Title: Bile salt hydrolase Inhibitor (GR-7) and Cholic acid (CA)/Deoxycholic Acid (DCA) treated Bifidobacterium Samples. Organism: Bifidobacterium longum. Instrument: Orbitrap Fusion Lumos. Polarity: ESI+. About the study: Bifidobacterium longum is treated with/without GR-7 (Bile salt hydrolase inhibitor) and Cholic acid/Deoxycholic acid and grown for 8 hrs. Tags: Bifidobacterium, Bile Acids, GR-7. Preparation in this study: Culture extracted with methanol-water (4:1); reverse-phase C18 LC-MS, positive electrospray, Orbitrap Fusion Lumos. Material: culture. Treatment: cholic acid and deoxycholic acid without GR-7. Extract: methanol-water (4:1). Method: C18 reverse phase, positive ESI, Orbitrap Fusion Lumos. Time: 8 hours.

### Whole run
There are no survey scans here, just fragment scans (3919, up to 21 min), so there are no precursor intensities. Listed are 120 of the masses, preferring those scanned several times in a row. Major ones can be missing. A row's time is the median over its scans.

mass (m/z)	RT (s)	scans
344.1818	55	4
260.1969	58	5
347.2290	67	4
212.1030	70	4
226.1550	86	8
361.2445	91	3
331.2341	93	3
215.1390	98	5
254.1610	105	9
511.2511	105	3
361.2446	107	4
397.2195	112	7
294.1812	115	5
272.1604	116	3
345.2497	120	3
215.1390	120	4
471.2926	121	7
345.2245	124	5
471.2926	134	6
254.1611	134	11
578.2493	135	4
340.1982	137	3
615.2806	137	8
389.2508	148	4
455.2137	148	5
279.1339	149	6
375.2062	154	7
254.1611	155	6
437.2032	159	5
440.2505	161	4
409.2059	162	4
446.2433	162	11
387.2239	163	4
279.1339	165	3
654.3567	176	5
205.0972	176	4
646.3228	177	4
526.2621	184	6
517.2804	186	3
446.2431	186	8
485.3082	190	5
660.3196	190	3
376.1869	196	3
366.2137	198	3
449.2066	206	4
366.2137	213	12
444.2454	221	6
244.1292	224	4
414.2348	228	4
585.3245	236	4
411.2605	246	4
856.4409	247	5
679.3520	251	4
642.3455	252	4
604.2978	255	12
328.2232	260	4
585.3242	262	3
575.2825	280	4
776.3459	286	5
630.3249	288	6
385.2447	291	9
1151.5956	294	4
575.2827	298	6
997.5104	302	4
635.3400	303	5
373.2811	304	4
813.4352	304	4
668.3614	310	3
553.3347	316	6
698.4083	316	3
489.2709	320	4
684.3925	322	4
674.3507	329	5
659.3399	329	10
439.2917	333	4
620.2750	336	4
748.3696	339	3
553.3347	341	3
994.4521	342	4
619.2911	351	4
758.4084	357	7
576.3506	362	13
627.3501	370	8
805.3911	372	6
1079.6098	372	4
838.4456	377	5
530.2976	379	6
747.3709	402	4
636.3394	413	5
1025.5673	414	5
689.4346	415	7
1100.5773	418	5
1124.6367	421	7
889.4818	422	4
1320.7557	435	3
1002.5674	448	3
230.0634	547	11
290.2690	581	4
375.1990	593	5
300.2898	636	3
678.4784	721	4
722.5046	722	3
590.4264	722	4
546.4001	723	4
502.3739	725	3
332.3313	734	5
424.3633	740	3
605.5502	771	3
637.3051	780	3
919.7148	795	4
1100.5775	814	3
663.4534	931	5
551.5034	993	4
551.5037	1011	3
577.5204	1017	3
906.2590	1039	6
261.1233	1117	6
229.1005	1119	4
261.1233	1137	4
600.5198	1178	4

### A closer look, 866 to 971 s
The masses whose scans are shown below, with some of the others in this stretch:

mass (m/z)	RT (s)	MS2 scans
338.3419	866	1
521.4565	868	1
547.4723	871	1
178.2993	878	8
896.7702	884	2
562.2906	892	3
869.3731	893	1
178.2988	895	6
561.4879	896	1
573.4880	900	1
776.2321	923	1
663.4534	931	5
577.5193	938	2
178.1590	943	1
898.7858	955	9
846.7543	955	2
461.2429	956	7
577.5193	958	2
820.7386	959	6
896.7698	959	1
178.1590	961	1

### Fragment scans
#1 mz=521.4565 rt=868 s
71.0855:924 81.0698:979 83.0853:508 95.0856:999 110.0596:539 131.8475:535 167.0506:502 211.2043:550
Ion formula probably C33H61O4+. (p = 0.82). Likely class: Glycerolipids.
Assigned peaks:
- 71.0855 C5H11+
- 81.0698 C6H9+
- 83.0853 C6H11+
- 95.0856 C7H11+

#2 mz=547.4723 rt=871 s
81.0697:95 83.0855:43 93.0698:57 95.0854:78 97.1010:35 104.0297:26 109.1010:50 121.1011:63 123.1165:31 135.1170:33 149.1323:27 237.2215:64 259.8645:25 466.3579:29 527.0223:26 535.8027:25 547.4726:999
Ion formula probably C35H63O4+.
Assigned peaks:
- 81.0697 C6H9+
- 83.0855 C6H11+
- 93.0698 C7H9+
- 95.0854 C7H11+
- 97.1010 C7H13+
- 109.1010 C8H13+
- 121.1011 C9H13+
- 123.1165 C9H15+
- 135.1170 C10H15+
- 149.1323 C11H17+
- 237.2215 C16H29O+
- 547.4726 C35H63O4+ (precursor)

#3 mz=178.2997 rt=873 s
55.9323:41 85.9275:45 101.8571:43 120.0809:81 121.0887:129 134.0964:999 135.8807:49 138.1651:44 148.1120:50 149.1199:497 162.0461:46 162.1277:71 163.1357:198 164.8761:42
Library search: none. Formula: undetermined.

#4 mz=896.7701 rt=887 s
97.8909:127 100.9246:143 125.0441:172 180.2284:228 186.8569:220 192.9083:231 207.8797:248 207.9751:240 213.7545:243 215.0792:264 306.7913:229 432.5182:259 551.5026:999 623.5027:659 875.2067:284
Ion formula C57H102NO6+; adduct and structure open. Much of the strong signal is not assigned to this ion.

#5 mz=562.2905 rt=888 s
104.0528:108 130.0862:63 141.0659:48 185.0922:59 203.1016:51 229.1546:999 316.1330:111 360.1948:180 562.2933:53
Likely formula C24H43N5O8S ([M+H]+, ion C24H44N5O8S+). (p = 0.87).
Assigned peaks:
- 104.0528 C4H10NS+
- 130.0862 C6H12NO2+
- 141.0659 C6H9N2O2+
- 185.0922 C8H13N2O3+
- 203.1016 C8H15N2O4+
- 229.1546 C11H21N2O3+
- 316.1330 C13H22N3O4S+
- 360.1948 C16H30N3O4S+
- 562.2933 C24H44N5O8S+ (precursor)

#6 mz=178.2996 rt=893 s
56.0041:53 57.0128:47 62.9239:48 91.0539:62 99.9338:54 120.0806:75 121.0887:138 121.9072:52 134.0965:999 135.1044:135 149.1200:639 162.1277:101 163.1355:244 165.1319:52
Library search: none. Formula: undetermined.

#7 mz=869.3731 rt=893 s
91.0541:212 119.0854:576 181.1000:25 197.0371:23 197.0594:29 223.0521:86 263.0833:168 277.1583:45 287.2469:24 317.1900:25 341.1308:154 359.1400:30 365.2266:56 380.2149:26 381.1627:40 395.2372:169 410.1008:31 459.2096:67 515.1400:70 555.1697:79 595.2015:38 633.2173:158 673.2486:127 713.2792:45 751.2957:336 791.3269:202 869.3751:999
Likely formula C53H58O7P2 ([M+H]+, ion C53H59O7P2+). (p = 0.78).
Possible structures for C53H58O7P2 [M+H]+ (probability):
- CC(C)(c1ccccc1)c1ccc(OP2OCC3(CO2)COP(=O)(Oc2ccc(C(C)(C)c4ccccc4)cc2C(C)(C)c2ccccc2)OC3)c(C(C)(C)c2ccccc2)c1 (in silico), p=0.15
- none of these, p=0.85
Assigned peaks:
- 91.0541 C7H7+
- 119.0854 C9H11+
- 197.0594 C13H9O2+
- 223.0521 C11H12O3P+
- 263.0833 C14H16O3P+
- 277.1583 C20H21O+
- 317.1900 C23H25O+
- 341.1308 C20H22O3P+
- 359.1400 C20H24O4P+
- 365.2266 C28H29+
- 381.1627 C30H21+
- 395.2372 C29H31O+
- 459.2096 C36H27+
- 515.1400 C33H24O4P+
- 555.1697 C29H33O7P2+
- 713.2792 C41H47O7P2+ (C12H12 lost)
- 791.3269 C47H53O7P2+ (C6H6 lost)
- 869.3751 C53H59O7P2+ (precursor)

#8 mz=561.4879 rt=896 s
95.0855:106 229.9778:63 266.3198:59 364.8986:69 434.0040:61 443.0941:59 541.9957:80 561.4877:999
Ion formula probably C36H65O4+.

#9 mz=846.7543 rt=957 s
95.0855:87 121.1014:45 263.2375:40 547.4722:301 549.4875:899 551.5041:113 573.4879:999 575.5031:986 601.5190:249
triacylglycerol; TG 50:3; C53H96O6; [M+NH4]+.
Assigned peaks:
- 95.0855 C7H11+
- 121.1014 C9H13+
- 263.2375 C18H31O+
- 547.4722 C35H63O4+
- 549.4875 C35H65O4+
- 551.5041 C35H67O4+
- 573.4879 C37H65O4+
- 575.5031 C37H67O4+
- 601.5190 C39H69O4+

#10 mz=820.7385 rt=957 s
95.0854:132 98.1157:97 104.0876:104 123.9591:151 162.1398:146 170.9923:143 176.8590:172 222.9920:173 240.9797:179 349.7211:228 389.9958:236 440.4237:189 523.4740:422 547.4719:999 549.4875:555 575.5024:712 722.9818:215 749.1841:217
Level 3: TG 48:2 | C51H94O6 | [M+NH4]+.
Assigned peaks:
- 95.0854 C7H11+
- 162.1398 C12H18+•
- 440.4237 C31H54N+
- 547.4719 C35H63O4+
- 549.4875 C35H65O4+
- 575.5024 C37H67O4+

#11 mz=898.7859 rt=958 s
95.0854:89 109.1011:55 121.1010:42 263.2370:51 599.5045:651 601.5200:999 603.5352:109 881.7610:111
Level 3: TG 54:5 | C57H100O6 | [M+NH4]+.
Assigned peaks:
- 95.0854 C7H11+
- 109.1011 C8H13+
- 121.1010 C9H13+
- 263.2370 C18H31O+
- 599.5045 C39H67O4+
- 601.5200 C39H69O4+
- 603.5352 C39H71O4+
- 881.7610 C57H101O6+ (NH3 lost)

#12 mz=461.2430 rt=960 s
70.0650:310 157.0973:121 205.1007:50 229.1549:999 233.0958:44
Ion formula C20H37N4O6S+; adduct and structure open. (p = 1.00). Likely class: Carboxylic acids and derivatives.
Assigned peaks:
- 70.0650 C4H8N+
- 157.0973 C7H13N2O2+
- 229.1549 C11H21N2O3+

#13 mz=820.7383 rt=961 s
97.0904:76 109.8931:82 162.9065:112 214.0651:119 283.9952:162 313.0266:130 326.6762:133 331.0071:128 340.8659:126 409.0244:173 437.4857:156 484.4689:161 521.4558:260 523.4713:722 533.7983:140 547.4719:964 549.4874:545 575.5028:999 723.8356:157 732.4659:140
triacylglycerol; TG 48:2; C51H94O6; [M+NH4]+.
Assigned peaks:
- 521.4558 C33H61O4+
- 523.4713 C33H63O4+
- 547.4719 C35H63O4+
- 549.4874 C35H65O4+
- 575.5028 C37H67O4+

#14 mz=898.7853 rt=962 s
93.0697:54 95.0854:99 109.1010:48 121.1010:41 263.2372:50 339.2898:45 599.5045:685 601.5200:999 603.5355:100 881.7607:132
[M+NH4]+ of TG 54:5, C57H100O6 (rule-based lipid annotation).
Assigned peaks:
- 93.0697 C7H9+
- 95.0854 C7H11+
- 109.1010 C8H13+
- 121.1010 C9H13+
- 263.2372 C18H31O+
- 339.2898 C21H39O3+
- 599.5045 C39H67O4+
- 601.5200 C39H69O4+
- 603.5355 C39H71O4+
- 881.7607 C57H101O6+ (NH3 lost)

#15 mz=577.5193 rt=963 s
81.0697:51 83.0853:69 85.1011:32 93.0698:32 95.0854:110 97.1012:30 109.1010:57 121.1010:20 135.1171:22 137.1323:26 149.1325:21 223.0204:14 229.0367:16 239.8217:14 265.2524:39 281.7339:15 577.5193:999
Ion formula C37H69O4+; adduct and structure open. (p = 1.00). Likely class: Glycerolipids.
Assigned peaks:
- 81.0697 C6H9+
- 83.0853 C6H11+
- 85.1011 C6H13+
- 93.0698 C7H9+
- 95.0854 C7H11+
- 97.1012 C7H13+
- 109.1010 C8H13+
- 121.1010 C9H13+
- 135.1171 C10H15+
- 137.1323 C10H17+
- 149.1325 C11H17+
- 265.2524 C18H33O+
- 577.5193 C37H69O4+ (precursor)

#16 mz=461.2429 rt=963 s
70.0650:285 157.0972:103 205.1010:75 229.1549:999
Ion formula C20H37N4O6S+; adduct and structure open. (p = 1.00). Likely class: Carboxylic acids and derivatives.
Assigned peaks:
- 70.0650 C4H8N+
- 157.0972 C7H13N2O2+
- 229.1549 C11H21N2O3+

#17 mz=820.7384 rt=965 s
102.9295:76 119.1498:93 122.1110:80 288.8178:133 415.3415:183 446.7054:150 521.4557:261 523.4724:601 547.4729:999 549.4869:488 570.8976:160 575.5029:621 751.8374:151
Lipid: TG 48:2 (C51H94O6, [M+NH4]+). Only the total of carbons and double bonds is known.
Assigned peaks:
- 415.3415 C24H47O5+
- 521.4557 C33H61O4+
- 523.4724 C33H63O4+
- 547.4729 C35H63O4+
- 549.4869 C35H65O4+
- 575.5029 C37H67O4+

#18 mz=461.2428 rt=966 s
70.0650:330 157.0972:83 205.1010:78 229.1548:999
Ion formula C20H37N4O6S+; adduct and structure open. (p = 1.00). Likely class: Carboxylic acids and derivatives.
Assigned peaks:
- 70.0650 C4H8N+
- 157.0972 C7H13N2O2+
- 229.1548 C11H21N2O3+

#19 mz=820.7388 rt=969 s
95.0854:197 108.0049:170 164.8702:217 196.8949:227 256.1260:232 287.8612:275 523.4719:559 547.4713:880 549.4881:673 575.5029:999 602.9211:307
triacylglycerol; TG 48:2; C51H94O6; [M+NH4]+.
Assigned peaks:
- 95.0854 C7H11+
- 523.4719 C33H63O4+
- 547.4713 C35H63O4+
- 549.4881 C35H65O4+
- 575.5029 C37H67O4+

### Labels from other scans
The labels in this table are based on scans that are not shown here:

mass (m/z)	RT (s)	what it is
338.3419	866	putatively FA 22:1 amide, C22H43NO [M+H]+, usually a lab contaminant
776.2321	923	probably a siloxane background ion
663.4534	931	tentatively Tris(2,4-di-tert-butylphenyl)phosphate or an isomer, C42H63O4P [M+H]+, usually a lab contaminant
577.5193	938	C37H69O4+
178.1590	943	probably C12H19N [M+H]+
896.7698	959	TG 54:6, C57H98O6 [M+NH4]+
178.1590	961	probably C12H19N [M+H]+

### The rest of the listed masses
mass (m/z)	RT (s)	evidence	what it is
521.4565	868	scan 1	tentatively C33H61O4+
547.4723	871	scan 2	tentatively C35H63O4+
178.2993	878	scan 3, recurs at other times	unknown (perhaps background, or a peak's tail)
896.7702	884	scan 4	probably C57H102NO6+ (the spectrum may be mixed)
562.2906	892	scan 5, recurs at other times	probably C24H43N5O8S [M+H]+ (perhaps background, or a peak's tail)
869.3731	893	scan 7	probably C53H58O7P2 [M+H]+
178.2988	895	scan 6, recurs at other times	unknown (perhaps background, or a peak's tail)
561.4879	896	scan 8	tentatively C36H65O4+
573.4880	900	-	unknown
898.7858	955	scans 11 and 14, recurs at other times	TG 54:5, C57H100O6 [M+NH4]+ (perhaps background, or a peak's tail)
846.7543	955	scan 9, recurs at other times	TG 50:3, C53H96O6 [M+NH4]+ (perhaps background, or a peak's tail)
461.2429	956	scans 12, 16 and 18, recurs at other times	C20H37N4O6S+ (perhaps background, or a peak's tail)
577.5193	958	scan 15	C37H69O4+
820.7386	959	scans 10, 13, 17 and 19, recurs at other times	TG 48:2, C51H94O6 [M+NH4]+ (perhaps background, or a peak's tail)